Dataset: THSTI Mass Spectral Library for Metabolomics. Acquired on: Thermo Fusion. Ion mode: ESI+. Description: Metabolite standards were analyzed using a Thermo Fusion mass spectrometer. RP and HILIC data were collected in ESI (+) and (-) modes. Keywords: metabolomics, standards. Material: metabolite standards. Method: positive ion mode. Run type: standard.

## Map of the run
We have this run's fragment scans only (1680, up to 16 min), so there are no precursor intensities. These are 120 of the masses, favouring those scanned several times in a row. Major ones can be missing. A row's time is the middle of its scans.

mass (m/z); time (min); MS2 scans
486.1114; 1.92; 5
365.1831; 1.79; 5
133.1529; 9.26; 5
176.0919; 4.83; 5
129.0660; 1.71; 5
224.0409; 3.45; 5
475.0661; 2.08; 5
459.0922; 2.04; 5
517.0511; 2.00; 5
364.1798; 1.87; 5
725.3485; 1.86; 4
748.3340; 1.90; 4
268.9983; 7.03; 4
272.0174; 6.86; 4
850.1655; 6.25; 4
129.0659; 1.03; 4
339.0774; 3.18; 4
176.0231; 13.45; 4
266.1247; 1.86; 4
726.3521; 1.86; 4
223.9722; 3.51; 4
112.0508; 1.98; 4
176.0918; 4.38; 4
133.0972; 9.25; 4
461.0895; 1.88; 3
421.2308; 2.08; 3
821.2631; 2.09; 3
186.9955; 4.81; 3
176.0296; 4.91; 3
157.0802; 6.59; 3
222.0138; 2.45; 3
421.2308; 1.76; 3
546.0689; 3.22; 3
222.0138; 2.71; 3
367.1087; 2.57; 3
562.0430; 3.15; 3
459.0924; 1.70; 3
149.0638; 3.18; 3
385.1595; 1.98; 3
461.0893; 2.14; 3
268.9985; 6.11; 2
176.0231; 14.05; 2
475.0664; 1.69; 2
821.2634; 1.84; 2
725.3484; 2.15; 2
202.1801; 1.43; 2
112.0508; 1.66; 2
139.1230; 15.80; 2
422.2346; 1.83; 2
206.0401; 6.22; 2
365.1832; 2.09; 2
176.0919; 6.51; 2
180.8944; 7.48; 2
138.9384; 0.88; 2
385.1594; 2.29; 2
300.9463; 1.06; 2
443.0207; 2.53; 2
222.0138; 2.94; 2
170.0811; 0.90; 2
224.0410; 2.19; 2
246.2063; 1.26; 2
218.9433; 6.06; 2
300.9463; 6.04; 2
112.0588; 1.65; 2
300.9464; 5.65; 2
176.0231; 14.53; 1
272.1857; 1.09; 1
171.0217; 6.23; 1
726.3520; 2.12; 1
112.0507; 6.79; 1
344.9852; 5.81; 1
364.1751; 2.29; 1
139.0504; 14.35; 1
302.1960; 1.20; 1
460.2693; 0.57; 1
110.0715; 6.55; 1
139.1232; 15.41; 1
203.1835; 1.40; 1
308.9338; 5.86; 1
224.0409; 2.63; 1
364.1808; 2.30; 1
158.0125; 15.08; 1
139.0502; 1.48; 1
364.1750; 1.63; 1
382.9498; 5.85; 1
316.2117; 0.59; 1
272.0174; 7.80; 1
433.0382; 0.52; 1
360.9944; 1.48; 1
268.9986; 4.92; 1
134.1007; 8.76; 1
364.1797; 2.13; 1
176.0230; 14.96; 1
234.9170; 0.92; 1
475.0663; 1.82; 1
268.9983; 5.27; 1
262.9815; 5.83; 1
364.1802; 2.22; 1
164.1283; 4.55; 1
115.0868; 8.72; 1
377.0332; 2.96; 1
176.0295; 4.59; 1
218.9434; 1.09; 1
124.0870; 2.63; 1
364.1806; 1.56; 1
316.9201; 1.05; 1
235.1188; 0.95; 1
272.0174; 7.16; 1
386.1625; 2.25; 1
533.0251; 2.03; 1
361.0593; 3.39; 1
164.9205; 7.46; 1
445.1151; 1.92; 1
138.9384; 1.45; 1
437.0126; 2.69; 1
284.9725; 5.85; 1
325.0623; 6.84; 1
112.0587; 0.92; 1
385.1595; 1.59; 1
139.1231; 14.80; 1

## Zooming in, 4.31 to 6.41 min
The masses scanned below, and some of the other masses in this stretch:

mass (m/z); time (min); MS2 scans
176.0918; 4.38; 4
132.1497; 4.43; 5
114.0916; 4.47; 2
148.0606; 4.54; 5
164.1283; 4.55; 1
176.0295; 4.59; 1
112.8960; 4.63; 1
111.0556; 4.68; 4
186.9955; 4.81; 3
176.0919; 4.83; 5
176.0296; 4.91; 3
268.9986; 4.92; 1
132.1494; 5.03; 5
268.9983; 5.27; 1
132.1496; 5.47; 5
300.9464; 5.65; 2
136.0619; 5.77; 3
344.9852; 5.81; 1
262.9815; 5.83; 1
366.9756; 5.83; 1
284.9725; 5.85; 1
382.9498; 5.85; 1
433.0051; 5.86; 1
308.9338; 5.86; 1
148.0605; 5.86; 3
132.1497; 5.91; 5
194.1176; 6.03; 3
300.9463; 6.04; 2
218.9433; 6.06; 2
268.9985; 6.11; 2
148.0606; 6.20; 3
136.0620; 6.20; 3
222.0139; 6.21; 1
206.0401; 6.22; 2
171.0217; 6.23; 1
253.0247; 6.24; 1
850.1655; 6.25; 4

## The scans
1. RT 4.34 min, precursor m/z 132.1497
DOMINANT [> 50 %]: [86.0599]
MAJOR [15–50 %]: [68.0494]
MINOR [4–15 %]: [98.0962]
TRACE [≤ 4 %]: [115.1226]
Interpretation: Composition C6H18N3+; not identified further. Much of the strong signal is not assigned to this ion.

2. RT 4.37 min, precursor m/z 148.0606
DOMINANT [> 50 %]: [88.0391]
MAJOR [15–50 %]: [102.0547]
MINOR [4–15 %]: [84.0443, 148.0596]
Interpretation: Likely formula C5H9NO4 ([M+H]+, ion C5H10NO4+). Class: Carboxylic acids and derivatives.
Annotated peaks: m/z 84.0443 C4H6NO+ loss of CH2O2 + H2O; m/z 88.0391 C3H6NO2+ loss of C2H4O2; m/z 102.0547 C4H8NO2+ loss of CH2O2; m/z 148.0596 C5H10NO4+ (precursor)
Possible structures for C5H9NO4 [M+H]+ (probability): glutamic acid, NC(CCC(=O)O)C(=O)O 0.49; CC(N)(CC(=O)O)C(=O)O 0.08; 3-Aminopentanedioic acid, NC(CC(=O)O)CC(=O)O 0.07; N-methyl-d-aspartic acid, CNC(CC(=O)O)C(=O)O 0.03; other 0.33

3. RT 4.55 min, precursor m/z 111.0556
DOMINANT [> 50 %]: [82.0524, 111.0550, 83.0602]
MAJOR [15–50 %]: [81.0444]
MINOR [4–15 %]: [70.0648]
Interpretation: Likely formula C5H6N2O ([M+H]+, ion C5H7N2O+). Class: Azoles.
Annotated peaks: m/z 81.0444 C4H5N2+ loss of CH2O; m/z 83.0602 C4H7N2+ loss of CO; m/z 111.0550 C5H7N2O+ (precursor)
Possible structures for C5H6N2O [M+H]+ (probability): Imidazole-4-acetaldehyde, O=CCc1c[nH]cn1 0.54; other 0.46

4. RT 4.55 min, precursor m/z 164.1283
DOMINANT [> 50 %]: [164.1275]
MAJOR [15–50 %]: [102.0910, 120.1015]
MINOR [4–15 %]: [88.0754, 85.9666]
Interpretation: Tentatively tris(2-hydroxyethyl)-methylazanium, C[N+](CCO)(CCO)CCO (C7H18NO3, [M]+). Class: Organonitrogen compounds.
Annotated peaks: m/z 88.0754 C4H10NO+ loss of C3H8O2; m/z 102.0910 C5H12NO+ loss of C2H6O2; m/z 120.1015 C5H14NO2+ loss of C2H4O; m/z 164.1275 C7H18NO3+ (precursor)
Possible structures for C7H18NO3 [M]+ (probability): tris(2-hydroxyethyl)-methylazanium, C[N+](CCO)(CCO)CCO 0.70; other 0.30

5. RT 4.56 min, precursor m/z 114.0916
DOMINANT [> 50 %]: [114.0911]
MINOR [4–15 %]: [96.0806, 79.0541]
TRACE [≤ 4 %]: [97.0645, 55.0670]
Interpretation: Likely formula C6H11NO ([M+H]+, ion C6H12NO+).
Annotated peaks: m/z 79.0541 C6H7+ loss of H2O + NH3; m/z 96.0806 C6H10N+ loss of H2O; m/z 97.0645 C6H9O+ loss of NH3; m/z 114.0911 C6H12NO+ (precursor)
Possible structures for C6H11NO [M+H]+ (probability): Caprolactam, OC1=NCCCCC1 0.48; Cyclohexanone oxime, ON=C1CCCCC1 0.12; 6-aminobicyclo[2.1.1]hexan-5-ol, NC1C2CCC1C2O 0.11; other 0.29

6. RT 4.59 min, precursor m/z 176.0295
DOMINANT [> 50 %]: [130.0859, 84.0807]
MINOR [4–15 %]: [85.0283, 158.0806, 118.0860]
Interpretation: Unassigned.

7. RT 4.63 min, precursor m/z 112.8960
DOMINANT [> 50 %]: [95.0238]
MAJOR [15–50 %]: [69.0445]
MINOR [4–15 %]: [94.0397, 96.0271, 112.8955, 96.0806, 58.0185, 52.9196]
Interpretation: Unassigned.

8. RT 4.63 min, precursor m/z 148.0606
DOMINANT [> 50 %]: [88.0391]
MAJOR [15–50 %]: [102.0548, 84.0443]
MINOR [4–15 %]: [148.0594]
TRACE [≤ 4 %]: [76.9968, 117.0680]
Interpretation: Likely formula C5H9NO4 ([M+H]+, ion C5H10NO4+). Class: Carboxylic acids and derivatives.
Annotated peaks: m/z 84.0443 C4H6NO+ loss of CH2O2 + H2O; m/z 88.0391 C3H6NO2+ loss of C2H4O2; m/z 102.0548 C4H8NO2+ loss of CH2O2; m/z 148.0594 C5H10NO4+ (precursor)
Possible structures for C5H9NO4 [M+H]+ (probability): glutamic acid, NC(CCC(=O)O)C(=O)O 0.50; CC(N)(CC(=O)O)C(=O)O 0.08; 3-Aminopentanedioic acid, NC(CC(=O)O)CC(=O)O 0.07; N-methyl-d-aspartic acid, CNC(CC(=O)O)C(=O)O 0.03; other 0.32

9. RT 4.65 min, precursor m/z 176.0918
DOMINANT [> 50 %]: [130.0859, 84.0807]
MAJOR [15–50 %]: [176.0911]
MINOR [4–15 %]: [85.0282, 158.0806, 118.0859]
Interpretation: Likely formula C7H13NO4 ([M+H]+, ion C7H14NO4+). Class: Carboxylic acids and derivatives.
Annotated peaks: m/z 84.0807 C5H10N+ loss of C2H4O4; m/z 85.0282 C4H5O2+ loss of C3H9NO2; m/z 118.0859 C5H12NO2+ loss of C2H2O2; m/z 130.0859 C6H12NO2+ loss of CH2O2; m/z 158.0806 C7H12NO3+ loss of H2O; m/z 176.0911 C7H14NO4+ (precursor)
Possible structures for C7H13NO4 [M+H]+ (probability): 2-(dimethylamino)pentanedioic acid, CN(C)C(CCC(=O)O)C(=O)O 0.17; 2-(ethylamino)pentanedioic acid, CCNC(CCC(=O)O)C(=O)O 0.03; other 0.80

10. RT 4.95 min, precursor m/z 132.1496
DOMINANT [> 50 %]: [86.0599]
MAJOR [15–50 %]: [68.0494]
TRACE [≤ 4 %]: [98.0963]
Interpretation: Composition C6H18N3+; not identified further. Much of the strong signal is not assigned to this ion.

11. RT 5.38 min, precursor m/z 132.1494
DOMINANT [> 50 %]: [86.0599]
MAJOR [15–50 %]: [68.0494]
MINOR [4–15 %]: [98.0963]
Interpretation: Composition C6H18N3+; not identified further. Much of the strong signal is not assigned to this ion.

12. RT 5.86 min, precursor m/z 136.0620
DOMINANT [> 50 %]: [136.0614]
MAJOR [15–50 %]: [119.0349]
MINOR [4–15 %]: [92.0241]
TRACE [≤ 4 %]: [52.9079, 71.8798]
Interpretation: Composition C5H6N5+; not identified further. Class: Imidazopyrimidines.
Annotated peaks: m/z 92.0241 C4H2N3+ loss of CH4N2; m/z 119.0349 C5H3N4+ loss of NH3; m/z 136.0614 C5H6N5+ (precursor)

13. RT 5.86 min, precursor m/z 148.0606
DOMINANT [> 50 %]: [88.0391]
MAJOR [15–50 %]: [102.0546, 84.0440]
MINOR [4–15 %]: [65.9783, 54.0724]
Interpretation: Likely formula C5H9NO4 ([M+H]+, ion C5H10NO4+). Class: Carboxylic acids and derivatives.
Annotated peaks: m/z 84.0440 C4H6NO+ loss of CH2O2 + H2O; m/z 88.0391 C3H6NO2+ loss of C2H4O2; m/z 102.0546 C4H8NO2+ loss of CH2O2
Possible structures for C5H9NO4 [M+H]+ (probability): glutamic acid, NC(CCC(=O)O)C(=O)O 0.50; CC(N)(CC(=O)O)C(=O)O 0.08; 3-Aminopentanedioic acid, NC(CC(=O)O)CC(=O)O 0.07; N-methyl-d-aspartic acid, CNC(CC(=O)O)C(=O)O 0.03; other 0.32

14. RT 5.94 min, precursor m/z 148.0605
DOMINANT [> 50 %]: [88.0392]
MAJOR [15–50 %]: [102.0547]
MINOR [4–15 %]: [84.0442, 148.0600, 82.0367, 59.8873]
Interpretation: Likely formula C5H9NO4 ([M+H]+, ion C5H10NO4+). Class: Carboxylic acids and derivatives.
Annotated peaks: m/z 84.0442 C4H6NO+ loss of CH2O2 + H2O; m/z 88.0392 C3H6NO2+ loss of C2H4O2; m/z 102.0547 C4H8NO2+ loss of CH2O2; m/z 148.0600 C5H10NO4+ (precursor)
Possible structures for C5H9NO4 [M+H]+ (probability): glutamic acid, NC(CCC(=O)O)C(=O)O 0.49; CC(N)(CC(=O)O)C(=O)O 0.08; 3-Aminopentanedioic acid, NC(CC(=O)O)CC(=O)O 0.07; N-methyl-d-aspartic acid, CNC(CC(=O)O)C(=O)O 0.03; other 0.33

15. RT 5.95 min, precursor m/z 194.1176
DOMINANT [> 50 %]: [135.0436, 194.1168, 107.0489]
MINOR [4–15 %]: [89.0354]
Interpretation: Composition C11H16NO2+; not identified further.
Annotated peaks: m/z 107.0489 C7H7O+ loss of C4H9NO; m/z 135.0436 C8H7O2+ loss of C3H9N; m/z 194.1168 C11H16NO2+ (precursor)

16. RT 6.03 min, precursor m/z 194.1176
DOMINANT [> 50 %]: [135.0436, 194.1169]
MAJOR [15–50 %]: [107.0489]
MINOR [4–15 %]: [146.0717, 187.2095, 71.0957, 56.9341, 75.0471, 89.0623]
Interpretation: Composition C11H16NO2+; not identified further.
Annotated peaks: m/z 107.0489 C7H7O+ loss of C4H9NO; m/z 135.0436 C8H7O2+ loss of C3H9N; m/z 194.1169 C11H16NO2+ (precursor)

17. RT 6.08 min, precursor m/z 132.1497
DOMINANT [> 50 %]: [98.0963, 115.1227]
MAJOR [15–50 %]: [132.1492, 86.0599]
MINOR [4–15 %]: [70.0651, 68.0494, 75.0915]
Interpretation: [M+H]+ of C6H17N3, probably Bis(3-aminopropyl)amine, NCCCNCCCN. Much of the strong signal is not assigned to this ion.

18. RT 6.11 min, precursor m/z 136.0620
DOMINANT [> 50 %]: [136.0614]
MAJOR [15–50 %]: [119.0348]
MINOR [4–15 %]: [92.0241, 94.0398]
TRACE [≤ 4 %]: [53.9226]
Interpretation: Composition C5H6N5+; not identified further.
Annotated peaks: m/z 92.0241 C4H2N3+ loss of CH4N2; m/z 94.0398 C4H4N3+ loss of CH2N2; m/z 119.0348 C5H3N4+ loss of NH3; m/z 136.0614 C5H6N5+ (precursor)

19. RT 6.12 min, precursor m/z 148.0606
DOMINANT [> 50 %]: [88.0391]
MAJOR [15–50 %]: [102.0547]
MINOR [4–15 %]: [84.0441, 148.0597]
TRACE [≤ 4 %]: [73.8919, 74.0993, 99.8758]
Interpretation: Likely formula C5H9NO4 ([M+H]+, ion C5H10NO4+). Class: Carboxylic acids and derivatives.
Annotated peaks: m/z 84.0441 C4H6NO+ loss of CH2O2 + H2O; m/z 88.0391 C3H6NO2+ loss of C2H4O2; m/z 102.0547 C4H8NO2+ loss of CH2O2; m/z 148.0597 C5H10NO4+ (precursor)
Possible structures for C5H9NO4 [M+H]+ (probability): glutamic acid, NC(CCC(=O)O)C(=O)O 0.49; CC(N)(CC(=O)O)C(=O)O 0.08; 3-Aminopentanedioic acid, NC(CC(=O)O)CC(=O)O 0.07; N-methyl-d-aspartic acid, CNC(CC(=O)O)C(=O)O 0.03; other 0.33

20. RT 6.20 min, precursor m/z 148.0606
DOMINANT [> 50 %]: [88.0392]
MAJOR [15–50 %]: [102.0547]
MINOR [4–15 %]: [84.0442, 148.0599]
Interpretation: Likely formula C5H9NO4 ([M+H]+, ion C5H10NO4+). Class: Carboxylic acids and derivatives.
Annotated peaks: m/z 84.0442 C4H6NO+ loss of CH2O2 + H2O; m/z 88.0392 C3H6NO2+ loss of C2H4O2; m/z 102.0547 C4H8NO2+ loss of CH2O2; m/z 148.0599 C5H10NO4+ (precursor)
Possible structures for C5H9NO4 [M+H]+ (probability): glutamic acid, NC(CCC(=O)O)C(=O)O 0.50; CC(N)(CC(=O)O)C(=O)O 0.08; 3-Aminopentanedioic acid, NC(CC(=O)O)CC(=O)O 0.07; N-methyl-d-aspartic acid, CNC(CC(=O)O)C(=O)O 0.03; other 0.32

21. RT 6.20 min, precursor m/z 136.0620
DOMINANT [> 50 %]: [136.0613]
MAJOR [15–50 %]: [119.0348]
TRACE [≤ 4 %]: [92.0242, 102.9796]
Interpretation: Composition C5H6N5+; not identified further.
Annotated peaks: m/z 92.0242 C4H2N3+ loss of CH4N2; m/z 119.0348 C5H3N4+ loss of NH3; m/z 136.0613 C5H6N5+ (precursor)

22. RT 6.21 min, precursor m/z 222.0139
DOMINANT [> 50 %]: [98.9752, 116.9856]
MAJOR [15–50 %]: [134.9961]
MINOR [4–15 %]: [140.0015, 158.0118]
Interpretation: Probably not a sample metabolite as such: calcium adduct ion, CaC8H10N2OS+.

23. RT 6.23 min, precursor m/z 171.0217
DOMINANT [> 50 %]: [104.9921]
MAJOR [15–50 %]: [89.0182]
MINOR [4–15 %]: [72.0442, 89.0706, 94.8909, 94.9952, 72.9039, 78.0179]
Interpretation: Small ions: 72.0442 C3H6NO+.

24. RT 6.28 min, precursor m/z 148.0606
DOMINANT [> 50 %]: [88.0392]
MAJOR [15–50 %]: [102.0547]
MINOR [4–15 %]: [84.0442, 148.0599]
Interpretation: Likely formula C5H9NO4 ([M+H]+, ion C5H10NO4+). Class: Carboxylic acids and derivatives.
Annotated peaks: m/z 84.0442 C4H6NO+ loss of CH2O2 + H2O; m/z 88.0392 C3H6NO2+ loss of C2H4O2; m/z 102.0547 C4H8NO2+ loss of CH2O2; m/z 148.0599 C5H10NO4+ (precursor)
Possible structures for C5H9NO4 [M+H]+ (probability): glutamic acid, NC(CCC(=O)O)C(=O)O 0.50; CC(N)(CC(=O)O)C(=O)O 0.08; 3-Aminopentanedioic acid, NC(CC(=O)O)CC(=O)O 0.07; N-methyl-d-aspartic acid, CNC(CC(=O)O)C(=O)O 0.03; other 0.32

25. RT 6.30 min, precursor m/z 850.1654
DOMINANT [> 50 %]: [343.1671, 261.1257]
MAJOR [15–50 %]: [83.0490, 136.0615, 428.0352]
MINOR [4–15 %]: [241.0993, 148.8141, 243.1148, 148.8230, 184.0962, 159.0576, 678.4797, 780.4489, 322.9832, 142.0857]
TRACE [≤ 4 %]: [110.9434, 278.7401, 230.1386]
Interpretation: Likely formula C26H42N7O17P3S ([M+H]+, ion C26H43N7O17P3S+). Class: Fatty Acyls.
Annotated peaks: m/z 83.0490 C5H7O+; m/z 136.0615 C5H6N5+

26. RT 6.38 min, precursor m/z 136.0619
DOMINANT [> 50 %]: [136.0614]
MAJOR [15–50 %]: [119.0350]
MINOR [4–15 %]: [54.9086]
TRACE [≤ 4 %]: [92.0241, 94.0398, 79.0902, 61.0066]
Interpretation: Composition C5H6N5+; not identified further.
Annotated peaks: m/z 92.0241 C4H2N3+ loss of CH4N2; m/z 94.0398 C4H4N3+ loss of CH2N2; m/z 119.0350 C5H3N4+ loss of NH3; m/z 136.0614 C5H6N5+ (precursor)

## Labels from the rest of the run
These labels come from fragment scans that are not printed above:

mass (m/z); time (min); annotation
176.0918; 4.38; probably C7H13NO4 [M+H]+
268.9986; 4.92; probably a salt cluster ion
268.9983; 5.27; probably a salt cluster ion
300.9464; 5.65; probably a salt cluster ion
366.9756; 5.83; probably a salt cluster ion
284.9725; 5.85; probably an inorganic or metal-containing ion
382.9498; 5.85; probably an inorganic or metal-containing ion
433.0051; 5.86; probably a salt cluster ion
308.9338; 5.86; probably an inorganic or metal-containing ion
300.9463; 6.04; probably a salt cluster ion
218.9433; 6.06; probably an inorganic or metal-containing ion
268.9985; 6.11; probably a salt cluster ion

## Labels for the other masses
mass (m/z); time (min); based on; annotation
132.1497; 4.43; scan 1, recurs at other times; probably C6H18N3+ (the spectrum may be mixed) (perhaps background, or a peak's tail)
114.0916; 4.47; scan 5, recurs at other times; probably C6H11NO [M+H]+ (perhaps background, or a peak's tail)
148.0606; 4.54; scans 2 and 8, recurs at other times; probably C5H9NO4 [M+H]+ (perhaps background, or a peak's tail)
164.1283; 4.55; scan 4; tentatively tris(2-hydroxyethyl)-methylazanium, C7H18NO3 [M]+, usually a lab contaminant
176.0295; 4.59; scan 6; not assigned
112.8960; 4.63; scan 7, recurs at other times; not assigned (perhaps background, or a peak's tail)
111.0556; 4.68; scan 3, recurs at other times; probably C5H6N2O [M+H]+ (perhaps background, or a peak's tail)
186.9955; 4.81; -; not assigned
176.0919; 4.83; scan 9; probably C7H13NO4 [M+H]+
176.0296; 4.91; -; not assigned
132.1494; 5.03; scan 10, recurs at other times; probably C6H18N3+ (the spectrum may be mixed) (perhaps background, or a peak's tail)
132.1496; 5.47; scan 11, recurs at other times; probably C6H18N3+ (the spectrum may be mixed) (perhaps background, or a peak's tail)
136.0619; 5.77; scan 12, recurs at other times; C5H6N5+ (perhaps background, or a peak's tail)
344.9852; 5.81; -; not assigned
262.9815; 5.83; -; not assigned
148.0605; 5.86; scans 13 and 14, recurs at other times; probably C5H9NO4 [M+H]+ (perhaps background, or a peak's tail)
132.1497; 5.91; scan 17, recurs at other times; likely Bis(3-aminopropyl)amine, C6H17N3 [M+H]+ (the spectrum may be mixed), usually a lab contaminant (perhaps background, or a peak's tail)
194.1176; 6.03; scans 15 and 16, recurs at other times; C11H16NO2+ (perhaps background, or a peak's tail)
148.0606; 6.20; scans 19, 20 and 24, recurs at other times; probably C5H9NO4 [M+H]+ (perhaps background, or a peak's tail)
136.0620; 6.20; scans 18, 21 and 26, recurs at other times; C5H6N5+ (perhaps background, or a peak's tail)
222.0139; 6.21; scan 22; probably a calcium adduct ion
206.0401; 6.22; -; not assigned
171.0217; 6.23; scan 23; not assigned
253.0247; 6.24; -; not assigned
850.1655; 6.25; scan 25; probably C26H42N7O17P3S [M+H]+